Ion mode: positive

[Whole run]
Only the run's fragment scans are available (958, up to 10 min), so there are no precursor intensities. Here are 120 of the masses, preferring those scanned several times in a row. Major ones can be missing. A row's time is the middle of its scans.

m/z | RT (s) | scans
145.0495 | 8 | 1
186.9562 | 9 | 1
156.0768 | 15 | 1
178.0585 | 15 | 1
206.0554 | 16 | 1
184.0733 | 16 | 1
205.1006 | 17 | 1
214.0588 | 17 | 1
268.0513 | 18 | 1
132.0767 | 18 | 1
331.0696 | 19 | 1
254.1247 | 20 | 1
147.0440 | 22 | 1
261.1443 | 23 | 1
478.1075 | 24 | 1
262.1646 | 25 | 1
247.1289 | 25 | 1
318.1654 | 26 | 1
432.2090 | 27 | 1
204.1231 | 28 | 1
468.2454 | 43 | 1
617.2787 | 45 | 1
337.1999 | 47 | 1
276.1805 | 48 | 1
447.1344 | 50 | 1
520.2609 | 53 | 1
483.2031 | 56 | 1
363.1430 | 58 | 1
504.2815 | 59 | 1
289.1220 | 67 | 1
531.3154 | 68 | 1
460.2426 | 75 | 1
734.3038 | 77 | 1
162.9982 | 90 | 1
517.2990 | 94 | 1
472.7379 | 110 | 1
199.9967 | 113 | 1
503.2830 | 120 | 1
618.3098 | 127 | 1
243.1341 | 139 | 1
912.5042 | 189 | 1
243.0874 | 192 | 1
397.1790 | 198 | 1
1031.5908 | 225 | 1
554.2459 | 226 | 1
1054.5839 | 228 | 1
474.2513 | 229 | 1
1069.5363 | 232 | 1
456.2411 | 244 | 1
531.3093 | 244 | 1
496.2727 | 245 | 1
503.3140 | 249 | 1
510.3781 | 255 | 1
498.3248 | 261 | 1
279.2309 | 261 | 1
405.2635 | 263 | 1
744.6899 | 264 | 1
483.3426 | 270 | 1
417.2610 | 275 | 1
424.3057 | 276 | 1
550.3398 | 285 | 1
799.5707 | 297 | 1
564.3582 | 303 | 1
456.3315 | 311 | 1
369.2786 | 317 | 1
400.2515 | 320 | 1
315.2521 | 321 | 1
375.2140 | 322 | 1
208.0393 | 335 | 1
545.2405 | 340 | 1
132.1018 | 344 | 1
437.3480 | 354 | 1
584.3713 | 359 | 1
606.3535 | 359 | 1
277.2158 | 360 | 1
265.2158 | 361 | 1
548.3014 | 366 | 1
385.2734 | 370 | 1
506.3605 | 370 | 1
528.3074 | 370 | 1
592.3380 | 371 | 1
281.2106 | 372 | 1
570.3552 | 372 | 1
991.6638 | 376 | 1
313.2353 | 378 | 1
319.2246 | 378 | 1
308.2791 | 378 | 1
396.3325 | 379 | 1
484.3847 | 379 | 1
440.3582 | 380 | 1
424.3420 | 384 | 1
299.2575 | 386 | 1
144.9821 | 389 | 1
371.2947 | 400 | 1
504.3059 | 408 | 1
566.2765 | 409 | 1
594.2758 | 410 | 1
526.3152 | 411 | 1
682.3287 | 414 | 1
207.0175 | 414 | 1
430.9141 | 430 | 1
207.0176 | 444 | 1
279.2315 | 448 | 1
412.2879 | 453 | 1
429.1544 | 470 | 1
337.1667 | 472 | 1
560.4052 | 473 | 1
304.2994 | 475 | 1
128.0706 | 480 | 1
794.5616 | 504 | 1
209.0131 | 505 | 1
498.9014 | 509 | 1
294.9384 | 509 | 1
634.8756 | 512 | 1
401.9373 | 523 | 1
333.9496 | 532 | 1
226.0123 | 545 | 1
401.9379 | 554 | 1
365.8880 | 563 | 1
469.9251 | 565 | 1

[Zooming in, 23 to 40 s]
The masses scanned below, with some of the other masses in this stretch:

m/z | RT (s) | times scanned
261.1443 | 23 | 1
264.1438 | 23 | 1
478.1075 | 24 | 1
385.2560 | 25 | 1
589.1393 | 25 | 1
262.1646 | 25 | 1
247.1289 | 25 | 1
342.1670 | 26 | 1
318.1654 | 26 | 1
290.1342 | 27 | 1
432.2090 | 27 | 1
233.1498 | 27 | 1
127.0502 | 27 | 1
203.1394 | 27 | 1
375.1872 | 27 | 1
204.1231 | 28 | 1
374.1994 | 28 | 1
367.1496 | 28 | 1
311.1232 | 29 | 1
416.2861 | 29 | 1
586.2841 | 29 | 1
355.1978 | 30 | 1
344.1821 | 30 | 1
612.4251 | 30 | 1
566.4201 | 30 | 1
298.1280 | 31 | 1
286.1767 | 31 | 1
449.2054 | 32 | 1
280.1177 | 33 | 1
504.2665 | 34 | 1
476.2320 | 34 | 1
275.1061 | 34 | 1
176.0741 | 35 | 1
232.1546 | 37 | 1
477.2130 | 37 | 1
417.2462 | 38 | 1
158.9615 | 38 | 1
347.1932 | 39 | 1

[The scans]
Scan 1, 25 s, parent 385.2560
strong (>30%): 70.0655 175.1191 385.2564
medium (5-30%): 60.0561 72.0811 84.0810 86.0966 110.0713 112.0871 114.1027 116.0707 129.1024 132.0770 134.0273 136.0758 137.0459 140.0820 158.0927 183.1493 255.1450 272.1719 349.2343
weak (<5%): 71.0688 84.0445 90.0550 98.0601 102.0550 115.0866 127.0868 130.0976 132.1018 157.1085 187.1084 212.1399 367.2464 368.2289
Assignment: Likely formula C17H32N6O4 ([M+H]+, ion C17H33N6O4+). Estimated probability 0.99. Likely class: Polypeptides.
Peak formulas, by exact mass: 70.0655 C4H8N+ | 72.0811 C4H10N+ | 84.0445 C4H6NO+ | 84.0810 C5H10N+ | 86.0966 C5H12N+ | 98.0601 C5H8NO+ | 110.0713 C5H8N3+ | 112.0871 C5H10N3+ | 114.1027 C5H12N3+ | 115.0866 C5H11N2O+ | 116.0707 C5H10NO2+ | 129.1024 C6H13N2O+ | 130.0976 C5H12N3O+ | 132.0770 C4H10N3O2+ | 132.1018 C6H14NO2+ | 136.0758 C8H10NO+ | 137.0459 C5H5N4O+ | 140.0820 C6H10N3O+ | 157.1085 C6H13N4O+ | 158.0927 C6H12N3O2+ | 175.1191 C6H15N4O2+ | 183.1493 C10H19N2O+ | 187.1084 C8H15N2O3+ | 212.1399 C10H18N3O2+ | 255.1450 C11H19N4O3+ | 272.1719 C11H22N5O3+ | 349.2343 C17H29N6O2+ | 367.2464 C17H31N6O3+ | 368.2289 C17H30N5O4+ | 385.2564 C17H33N6O4+ precursor
Ranked candidates for C17H32N6O4 [M+H]+: leucylprolylarginine, CC(C)CC(N)C(=O)N1CCCC1C(=O)NC(CCCN=C(N)N)C(=O)O, p=46% | Ile-Pro-Arg, CCC(C)C(N)C(=O)N1CCCC1C(=O)NC(CCCN=C(N)N)C(=O)O, p=10% | something else, p=44%

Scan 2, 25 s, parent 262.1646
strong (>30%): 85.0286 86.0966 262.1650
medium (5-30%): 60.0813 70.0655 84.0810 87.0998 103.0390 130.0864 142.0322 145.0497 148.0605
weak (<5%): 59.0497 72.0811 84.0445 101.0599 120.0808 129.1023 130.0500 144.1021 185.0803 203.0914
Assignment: acylcarnitine; CAR 5:0;O; C12H23NO5; [M+H]+.
Peak formulas, by exact mass: 60.0813 C3H10N+ | 70.0655 C4H8N+ | 72.0811 C4H10N+ | 84.0810 C5H10N+ | 85.0286 C4H5O2+ | 86.0966 C5H12N+ | 103.0390 C4H7O3+ | 130.0864 C6H12NO2+ | 145.0497 C6H9O4+ | 148.0605 C5H10NO4+ | 262.1650 C12H24NO5+ precursor

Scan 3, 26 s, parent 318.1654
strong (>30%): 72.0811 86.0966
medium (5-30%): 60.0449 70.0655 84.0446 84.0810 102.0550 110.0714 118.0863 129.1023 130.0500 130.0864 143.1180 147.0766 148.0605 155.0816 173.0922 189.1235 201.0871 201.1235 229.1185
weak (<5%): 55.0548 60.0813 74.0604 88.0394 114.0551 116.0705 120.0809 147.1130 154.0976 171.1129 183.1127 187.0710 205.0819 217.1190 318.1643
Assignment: Likely formula C13H23N3O6 ([M+H]+, ion C13H24N3O6+). Estimated probability 0.95.
Peak formulas, by exact mass: 60.0449 C2H6NO+ | 70.0655 C4H8N+ | 72.0811 C4H10N+ | 74.0604 C3H8NO+ | 84.0446 C4H6NO+ | 84.0810 C5H10N+ | 86.0966 C5H12N+ | 102.0550 C4H8NO2+ | 110.0714 C5H8N3+ | 116.0705 C5H10NO2+ | 118.0863 C5H12NO2+ | 120.0809 C8H10N+ | 129.1023 C6H13N2O+ | 130.0500 C5H8NO3+ | 130.0864 C6H12NO2+ | 143.1180 C7H15N2O+ | 147.0766 C5H11N2O3+ | 147.1130 C6H15N2O2+ | 148.0605 C5H10NO4+ | 154.0976 C7H12N3O+ | 155.0816 C7H11N2O2+ | 173.0922 C7H13N2O3+ | 189.1235 C8H17N2O3+ | 201.0871 C8H13N2O4+ | 201.1235 C9H17N2O3+ | 229.1185 C10H17N2O4+ | 318.1643 C13H24N3O6+ precursor
Ranked candidates for C13H23N3O6 [M+H]+: Val-Ala-Glu, CC(NC(=O)C(N)C(C)C)C(=O)NC(CCC(=O)O)C(=O)O, p=21% | something else, p=79%

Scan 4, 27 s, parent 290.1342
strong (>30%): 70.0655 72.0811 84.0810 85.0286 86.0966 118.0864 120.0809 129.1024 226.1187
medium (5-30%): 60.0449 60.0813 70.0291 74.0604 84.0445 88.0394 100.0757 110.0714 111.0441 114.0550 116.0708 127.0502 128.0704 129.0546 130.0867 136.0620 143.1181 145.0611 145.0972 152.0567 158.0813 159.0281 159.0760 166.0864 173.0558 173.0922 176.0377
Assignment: Likely formula C11H19N3O6 ([M+H]+, ion C11H20N3O6+). Estimated probability 0.97.
Peak formulas, by exact mass: 60.0449 C2H6NO+ | 60.0813 C3H10N+ | 70.0291 C3H4NO+ | 70.0655 C4H8N+ | 72.0811 C4H10N+ | 74.0604 C3H8NO+ | 84.0445 C4H6NO+ | 84.0810 C5H10N+ | 85.0286 C4H5O2+ | 86.0966 C5H12N+ | 88.0394 C3H6NO2+ | 100.0757 C5H10NO+ | 110.0714 C5H8N3+ | 111.0441 C6H7O2+ | 114.0550 C5H8NO2+ | 116.0708 C5H10NO2+ | 118.0864 C5H12NO2+ | 120.0809 C8H10N+ | 127.0502 C5H7N2O2+ | 128.0704 C6H10NO2+ | 129.0546 C6H9O3+ | 129.1024 C6H13N2O+ | 130.0867 C6H12NO2+ | 143.1181 C7H15N2O+ | 145.0611 C5H9N2O3+ | 145.0972 C6H13N2O2+ | 158.0813 C7H12NO3+ | 159.0281 C6H7O5+ | 159.0760 C6H11N2O3+ | 166.0864 C9H12NO2+ | 173.0558 C6H9N2O4+ | 173.0922 C7H13N2O3+ | 226.1187 C10H16N3O3+
Ranked candidates for C11H19N3O6 [M+H]+: Asp-Gly-Val, CC(C)C(NC(=O)CNC(=O)C(N)CC(=O)O)C(=O)O, p=40% | Gly-Asp-Val, CC(C)C(NC(=O)C(CC(=O)O)NC(=O)CN)C(=O)O, p=4% | something else, p=56%

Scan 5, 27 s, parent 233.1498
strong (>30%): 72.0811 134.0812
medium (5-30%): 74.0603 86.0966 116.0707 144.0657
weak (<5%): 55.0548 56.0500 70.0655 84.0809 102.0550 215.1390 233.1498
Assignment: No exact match. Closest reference: Val-Glu, CC(C)C(N)C(=O)NC(CCC(=O)O)C(=O)O ([M+H]+ 247.1288), shifted by -13.9793 (+H2 -O). 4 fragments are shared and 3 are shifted. So [M+H]+ of C10H20N2O4. Suggests a carbonyl reduced to CH2. The scaffold is a hypothesis.
Peak formulas, by exact mass: 55.0548 C4H7+ | 70.0655 C4H8N+ | 72.0811 C4H10N+ | 102.0550 C4H8NO2+ | 116.0707 C5H10NO2+ | 134.0812 C5H12NO3+ | 233.1498 C10H21N2O4+ precursor

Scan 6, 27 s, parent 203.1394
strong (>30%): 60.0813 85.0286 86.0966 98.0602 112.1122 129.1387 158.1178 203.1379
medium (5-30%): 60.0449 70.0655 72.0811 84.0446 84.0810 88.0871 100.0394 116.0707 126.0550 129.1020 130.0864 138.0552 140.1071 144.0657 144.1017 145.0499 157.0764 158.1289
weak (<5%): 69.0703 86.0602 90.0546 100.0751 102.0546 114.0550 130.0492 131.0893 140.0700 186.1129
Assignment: Ion formula probably C9H19N2O3+. Estimated probability 0.54.
Peak formulas, by exact mass: 60.0449 C2H6NO+ | 60.0813 C3H10N+ | 69.0703 C5H9+ | 70.0655 C4H8N+ | 72.0811 C4H10N+ | 84.0446 C4H6NO+ | 84.0810 C5H10N+ | 85.0286 C4H5O2+ | 86.0602 C4H8NO+ | 86.0966 C5H12N+ | 90.0546 C3H8NO2+ | 98.0602 C5H8NO+ | 100.0394 C4H6NO2+ | 100.0751 C5H10NO+ | 102.0546 C4H8NO2+ | 112.1122 C7H14N+ | 114.0550 C5H8NO2+ | 116.0707 C5H10NO2+ | 126.0550 C6H8NO2+ | 129.1020 C6H13N2O+ | 129.1387 C7H17N2+ | 130.0492 C5H8NO3+ | 130.0864 C6H12NO2+ | 140.1071 C8H14NO+ | 144.0657 C6H10NO3+ | 144.1017 C7H14NO2+ | 158.1178 C8H16NO2+ | 186.1129 C9H16NO3+ | 203.1379 C9H19N2O3+ precursor

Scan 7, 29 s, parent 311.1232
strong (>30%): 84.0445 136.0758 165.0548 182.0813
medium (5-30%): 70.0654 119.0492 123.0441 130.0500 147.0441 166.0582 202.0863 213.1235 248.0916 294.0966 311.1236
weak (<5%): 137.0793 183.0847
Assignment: Putatively Glutamyltyrosine (C14H18N2O6, [M+H]+): NC(CCC(O)=NC(Cc1ccc(O)cc1)C(=O)O)C(=O)O. Belongs to Organic acids and derivatives / Carboxylic acids and derivatives.
Peak formulas, by exact mass: 84.0445 C4H6NO+ | 119.0492 C8H7O+ | 123.0441 C7H7O2+ | 130.0500 C5H8NO3+ | 136.0758 C8H10NO+ tyrosine immonium | 147.0441 C9H7O2+ | 165.0548 C9H9O3+ (*C(Cc1ccc(O)cc1)C(=O)O) | 182.0813 C9H12NO3+ | 202.0863 C12H12NO2+ | 248.0916 C13H14NO4+ | 294.0966 C14H16NO6+ | 311.1236 C14H19N2O6+ precursor

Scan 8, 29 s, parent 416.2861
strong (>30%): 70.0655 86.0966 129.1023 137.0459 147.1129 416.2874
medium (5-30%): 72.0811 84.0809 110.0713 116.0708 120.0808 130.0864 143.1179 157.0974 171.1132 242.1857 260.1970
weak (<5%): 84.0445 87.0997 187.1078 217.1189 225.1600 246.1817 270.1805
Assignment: Likely formula C19H37N5O5 ([M+H]+, ion C19H38N5O5+). Estimated probability 0.97. Likely class: Polypeptides.
Peak formulas, by exact mass: 70.0655 C4H8N+ | 72.0811 C4H10N+ | 84.0445 C4H6NO+ | 84.0809 C5H10N+ | 86.0966 C5H12N+ | 110.0713 C5H8N3+ | 116.0708 C5H10NO2+ | 120.0808 C8H10N+ | 129.1023 C6H13N2O+ | 130.0864 C6H12NO2+ | 137.0459 C5H5N4O+ | 143.1179 C7H15N2O+ | 147.1129 C6H15N2O2+ | 157.0974 C7H13N2O2+ | 171.1132 C8H15N2O2+ | 242.1857 C12H24N3O2+ | 260.1970 C12H26N3O3+ | 416.2874 C19H38N5O5+ precursor

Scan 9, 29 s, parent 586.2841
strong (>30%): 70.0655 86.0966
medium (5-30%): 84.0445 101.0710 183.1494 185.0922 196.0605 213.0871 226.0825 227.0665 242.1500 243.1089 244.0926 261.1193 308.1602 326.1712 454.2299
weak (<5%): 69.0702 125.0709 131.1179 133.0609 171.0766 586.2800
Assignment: Likely formula C24H39N7O10 ([M+H]+, ion C24H40N7O10+). Estimated probability 0.99. Likely class: Polypeptides.
Peak formulas, by exact mass: 70.0655 C4H8N+ | 84.0445 C4H6NO+ | 86.0966 C5H12N+ | 101.0710 C4H9N2O+ | 131.1179 C6H15N2O+ | 133.0609 C4H9N2O3+ | 171.0766 C7H11N2O3+ | 183.1494 C10H19N2O+ | 185.0922 C8H13N2O3+ | 196.0605 C9H10NO4+ | 213.0871 C9H13N2O4+ | 226.0825 C9H12N3O4+ | 227.0665 C9H11N2O5+ | 242.1500 C11H20N3O3+ | 243.1089 C9H15N4O4+ | 244.0926 C9H14N3O5+ | 261.1193 C9H17N4O5+ | 308.1602 C15H22N3O4+ | 326.1712 C15H24N3O5+ | 454.2299 C20H32N5O7+ | 586.2800 C24H40N7O10+ precursor
Ranked candidates for C24H39N7O10 [M+H]+: CCC(C)C(NC(=O)C1CCCN1C(=O)C(N)CC(=O)O)C(=O)NC(CCC(N)=O)C(=O)NC(CC(N)=O)C(=O)O (in silico), p=17% | something else, p=83%

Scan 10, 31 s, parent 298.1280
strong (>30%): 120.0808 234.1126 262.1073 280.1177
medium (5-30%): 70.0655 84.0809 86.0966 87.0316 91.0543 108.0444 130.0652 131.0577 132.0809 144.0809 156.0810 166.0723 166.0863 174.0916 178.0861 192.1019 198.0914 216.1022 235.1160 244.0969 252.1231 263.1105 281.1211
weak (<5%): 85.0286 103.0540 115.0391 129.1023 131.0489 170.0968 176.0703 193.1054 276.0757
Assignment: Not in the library, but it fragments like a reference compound (O=CC(NC(Cc1ccccc1)C(=O)O)C(O)C(O)C(O)CO) offset by -30.0106 = -CH2O. (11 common, 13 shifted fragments) Likely C14H19NO6, observed as [M+H]+. Treat the relationship as a lead only.
Peak formulas, by exact mass: 85.0286 C4H5O2+ | 91.0543 C7H7+ | 103.0540 C8H7+ | 120.0808 C8H10N+ | 130.0652 C9H8N+ | 131.0489 C9H7O+ | 132.0809 C9H10N+ | 144.0809 C10H10N+ | 156.0810 C11H10N+ | 166.0863 C9H12NO2+ | 170.0968 C12H12N+ | 174.0916 C11H12NO+ | 178.0861 C10H12NO2+ | 192.1019 C11H14NO2+ | 198.0914 C13H12NO+ | 216.1022 C13H14NO2+ | 234.1126 C13H16NO3+ | 244.0969 C14H14NO3+ | 252.1231 C13H18NO4+ | 262.1073 C14H16NO4+ | 280.1177 C14H18NO5+

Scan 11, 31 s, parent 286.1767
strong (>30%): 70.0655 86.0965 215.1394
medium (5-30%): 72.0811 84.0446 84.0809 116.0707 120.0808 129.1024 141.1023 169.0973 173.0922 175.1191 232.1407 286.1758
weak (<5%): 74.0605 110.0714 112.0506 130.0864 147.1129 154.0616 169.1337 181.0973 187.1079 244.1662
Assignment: Likely formula C13H23N3O4 ([M+H]+, ion C13H24N3O4+). Estimated probability 0.97. Likely class: Carboxylic acids and derivatives.
Peak formulas, by exact mass: 70.0655 C4H8N+ | 72.0811 C4H10N+ | 84.0446 C4H6NO+ | 84.0809 C5H10N+ | 86.0965 C5H12N+ | 110.0714 C5H8N3+ | 116.0707 C5H10NO2+ | 120.0808 C8H10N+ | 129.1024 C6H13N2O+ | 141.1023 C7H13N2O+ | 154.0616 C6H8N3O2+ | 169.0973 C8H13N2O2+ | 169.1337 C9H17N2O+ | 173.0922 C7H13N2O3+ | 181.0973 C9H13N2O2+ | 215.1394 C10H19N2O3+ | 286.1758 C13H24N3O4+ precursor

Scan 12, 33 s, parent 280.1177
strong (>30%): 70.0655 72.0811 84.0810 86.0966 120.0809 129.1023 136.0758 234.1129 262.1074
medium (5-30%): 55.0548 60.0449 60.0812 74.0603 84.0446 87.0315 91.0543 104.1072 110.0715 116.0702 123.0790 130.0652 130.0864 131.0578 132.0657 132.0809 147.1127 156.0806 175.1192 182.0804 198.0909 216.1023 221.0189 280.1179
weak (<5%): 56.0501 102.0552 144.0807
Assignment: Comes out with scan 10, and the two masses fit one molecule, C14H19NO6, as [M+H]+ there and [M+H-H2O]+ here. So this ion is probably C14H18NO5+.
Peak formulas, by exact mass: 55.0548 C4H7+ | 56.0501 C3H6N+ | 60.0449 C2H6NO+ | 60.0812 C3H10N+ | 70.0655 C4H8N+ | 72.0811 C4H10N+ | 74.0603 C3H8NO+ | 84.0446 C4H6NO+ | 84.0810 C5H10N+ | 86.0966 C5H12N+ | 91.0543 C7H7+ | 102.0552 C4H8NO2+ | 116.0702 C5H10NO2+ | 120.0809 C8H10N+ | 130.0652 C9H8N+ | 130.0864 C6H12NO2+ | 132.0657 C5H10NO3+ | 132.0809 C9H10N+ | 136.0758 C8H10NO+ | 144.0807 C10H10N+ | 156.0806 C11H10N+ | 182.0804 C9H12NO3+ | 198.0909 C13H12NO+ | 216.1023 C13H14NO2+ | 234.1129 C13H16NO3+ | 262.1074 C14H16NO4+ | 280.1179 C14H18NO5+ precursor

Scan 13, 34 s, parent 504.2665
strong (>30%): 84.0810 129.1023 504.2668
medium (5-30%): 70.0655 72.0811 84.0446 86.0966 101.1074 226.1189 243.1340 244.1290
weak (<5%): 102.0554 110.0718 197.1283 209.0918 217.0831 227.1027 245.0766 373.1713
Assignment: Likely formula C21H37N5O9 ([M+H]+, ion C21H38N5O9+). Estimated probability 0.97. Likely class: Polypeptides.
Peak formulas, by exact mass: 70.0655 C4H8N+ | 72.0811 C4H10N+ | 84.0446 C4H6NO+ | 84.0810 C5H10N+ | 86.0966 C5H12N+ | 101.1074 C5H13N2+ | 102.0554 C4H8NO2+ | 129.1023 C6H13N2O+ | 209.0918 C10H13N2O3+ | 217.0831 C8H13N2O5+ | 226.1189 C10H16N3O3+ | 243.1340 C11H19N2O4+ | 244.1290 C10H18N3O4+ | 504.2668 C21H38N5O9+ precursor

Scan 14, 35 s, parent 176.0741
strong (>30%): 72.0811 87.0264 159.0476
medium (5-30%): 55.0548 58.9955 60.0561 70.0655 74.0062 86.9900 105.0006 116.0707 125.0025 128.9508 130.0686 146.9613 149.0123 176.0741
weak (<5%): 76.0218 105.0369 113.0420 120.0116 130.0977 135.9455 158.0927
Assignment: Likely formula C7H13NO2S ([M+H]+, ion C7H14NO2S+). Estimated probability 0.95. Likely class: Carboxylic acids and derivatives.
Peak formulas, by exact mass: 55.0548 C4H7+ | 58.9955 C2H3S+ | 70.0655 C4H8N+ | 72.0811 C4H10N+ | 74.0062 C2H4NS+ | 86.9900 C3H3OS+ | 87.0264 C4H7S+ | 105.0006 C3H5O2S+ | 113.0420 C6H9S+ | 116.0707 C5H10NO2+ | 130.0686 C6H12NS+ | 159.0476 C7H11O2S+ | 176.0741 C7H14NO2S+ precursor
Ranked candidates for C7H13NO2S [M+H]+: 2-propyl-1,3-thiazolidine-4-carboxylic acid, CCCC1NC(C(=O)O)CS1, p=42% | 2-propan-2-yl-1,3-thiazolidine-4-carboxylic acid, CC(C)C1NC(C(=O)O)CS1, p=15% | something else, p=43%

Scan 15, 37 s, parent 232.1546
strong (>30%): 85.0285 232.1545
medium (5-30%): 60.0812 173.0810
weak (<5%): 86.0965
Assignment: C11H22NO4, seen as [M]+: CAR 4:0. (acylcarnitine).
Peak formulas, by exact mass: 60.0812 C3H10N+ | 85.0285 C4H5O2+ | 173.0810 C8H13O4+ | 232.1545 C11H22NO4+ precursor

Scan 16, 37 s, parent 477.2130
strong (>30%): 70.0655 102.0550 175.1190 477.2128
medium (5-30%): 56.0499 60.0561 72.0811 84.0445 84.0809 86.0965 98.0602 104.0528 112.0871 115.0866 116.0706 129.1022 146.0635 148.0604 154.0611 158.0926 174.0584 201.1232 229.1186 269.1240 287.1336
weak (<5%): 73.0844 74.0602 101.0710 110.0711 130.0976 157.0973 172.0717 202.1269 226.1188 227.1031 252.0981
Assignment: Likely formula C18H32N6O7S ([M+H]+, ion C18H33N6O7S+). Estimated probability 0.96. Likely class: Polypeptides.
Peak formulas, by exact mass: 56.0499 C3H6N+ | 70.0655 C4H8N+ | 72.0811 C4H10N+ | 74.0602 C3H8NO+ | 84.0445 C4H6NO+ | 84.0809 C5H10N+ | 86.0965 C5H12N+ | 98.0602 C5H8NO+ | 101.0710 C4H9N2O+ | 102.0550 C4H8NO2+ | 104.0528 C4H10NS+ | 110.0711 C5H8N3+ | 112.0871 C5H10N3+ | 115.0866 C5H11N2O+ | 116.0706 C5H10NO2+ | 129.1022 C6H13N2O+ | 130.0976 C5H12N3O+ | 146.0635 C6H12NOS+ | 148.0604 C5H10NO4+ | 154.0611 C6H8N3O2+ | 157.0973 C7H13N2O2+ | 158.0926 C6H12N3O2+ | 172.0717 C6H10N3O3+ | 174.0584 C7H12NO2S+ | 175.1190 C6H15N4O2+ | 201.1232 C9H17N2O3+ | 202.1269 C10H20NOS+ | 226.1188 C10H16N3O3+ | 229.1186 C10H17N2O4+ | 252.0981 C11H14N3O4+ | 269.1240 C11H17N4O4+ | 287.1336 C15H19N4S+ | 477.2128 C18H33N6O7S+ precursor
Ranked candidates for C18H32N6O7S [M+H]+: CSCCC(NC(C)=O)C(=O)NC(CCC(=O)O)C(=O)NC(CCCNC(=N)N)C(=O)O (in silico), p=11% | something else, p=89%

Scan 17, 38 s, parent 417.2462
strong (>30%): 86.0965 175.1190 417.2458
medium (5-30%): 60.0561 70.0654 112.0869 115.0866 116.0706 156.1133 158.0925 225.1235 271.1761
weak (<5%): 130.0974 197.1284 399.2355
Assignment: Likely formula C17H32N6O6 ([M+H]+, ion C17H33N6O6+). Estimated probability 0.99. Likely class: Polypeptides.
Peak formulas, by exact mass: 70.0654 C4H8N+ | 86.0965 C5H12N+ | 112.0869 C5H10N3+ | 115.0866 C5H11N2O+ | 116.0706 C5H10NO2+ | 156.1133 C7H14N3O+ | 158.0925 C6H12N3O2+ | 175.1190 C6H15N4O2+ | 197.1284 C10H17N2O2+ | 225.1235 C11H17N2O3+ | 271.1761 C12H23N4O3+ | 399.2355 C17H31N6O5+ | 417.2458 C17H33N6O6+ precursor

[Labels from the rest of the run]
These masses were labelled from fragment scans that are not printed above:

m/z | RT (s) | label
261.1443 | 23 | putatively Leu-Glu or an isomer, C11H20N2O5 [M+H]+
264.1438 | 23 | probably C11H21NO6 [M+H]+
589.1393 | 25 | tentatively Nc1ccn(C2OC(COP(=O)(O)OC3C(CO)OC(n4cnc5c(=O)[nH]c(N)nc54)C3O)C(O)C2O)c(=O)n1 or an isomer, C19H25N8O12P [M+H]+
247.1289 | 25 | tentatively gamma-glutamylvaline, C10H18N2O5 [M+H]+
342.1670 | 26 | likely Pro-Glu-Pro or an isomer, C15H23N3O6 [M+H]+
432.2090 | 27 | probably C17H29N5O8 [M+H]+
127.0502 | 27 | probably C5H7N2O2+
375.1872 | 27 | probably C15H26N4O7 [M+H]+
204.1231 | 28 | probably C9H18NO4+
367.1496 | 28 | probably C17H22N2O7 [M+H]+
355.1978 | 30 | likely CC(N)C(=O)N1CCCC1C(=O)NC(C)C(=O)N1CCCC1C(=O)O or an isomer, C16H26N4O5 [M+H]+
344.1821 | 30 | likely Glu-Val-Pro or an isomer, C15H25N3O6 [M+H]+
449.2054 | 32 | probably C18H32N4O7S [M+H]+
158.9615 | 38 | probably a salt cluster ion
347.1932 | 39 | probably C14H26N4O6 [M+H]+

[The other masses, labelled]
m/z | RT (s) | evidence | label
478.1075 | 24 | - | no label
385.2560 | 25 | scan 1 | probably C17H32N6O4 [M+H]+
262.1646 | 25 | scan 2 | CAR 5:0;O, C12H23NO5 [M+H]+
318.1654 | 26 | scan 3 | probably C13H23N3O6 [M+H]+
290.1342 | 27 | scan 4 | probably C11H19N3O6 [M+H]+
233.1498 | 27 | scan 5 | probably C10H20N2O4 [M+H]+
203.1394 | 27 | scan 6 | tentatively C9H19N2O3+
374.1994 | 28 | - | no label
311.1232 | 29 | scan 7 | putatively Glutamyltyrosine, C14H18N2O6 [M+H]+
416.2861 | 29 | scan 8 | probably C19H37N5O5 [M+H]+
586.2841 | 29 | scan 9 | probably C24H39N7O10 [M+H]+
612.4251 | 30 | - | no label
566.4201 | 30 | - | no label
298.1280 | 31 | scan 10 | probably C14H19NO6 [M+H]+
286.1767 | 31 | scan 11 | probably C13H23N3O4 [M+H]+
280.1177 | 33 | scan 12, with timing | probably [M+H-H2O]+ of the molecule that gives 298.1280 (C14H19NO6)
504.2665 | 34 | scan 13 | probably C21H37N5O9 [M+H]+
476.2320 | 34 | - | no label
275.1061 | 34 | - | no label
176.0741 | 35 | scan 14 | probably C7H13NO2S [M+H]+
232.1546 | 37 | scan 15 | putatively CAR 4:0, C11H22NO4 [M]+
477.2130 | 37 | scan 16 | probably C18H32N6O7S [M+H]+
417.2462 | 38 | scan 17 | probably C17H32N6O6 [M+H]+

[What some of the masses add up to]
- At 31 s, 2 masses probably come from one molecule, C14H19NO6: 298.1280 [M+H]+ and 280.1177 [M+H-H2O]+.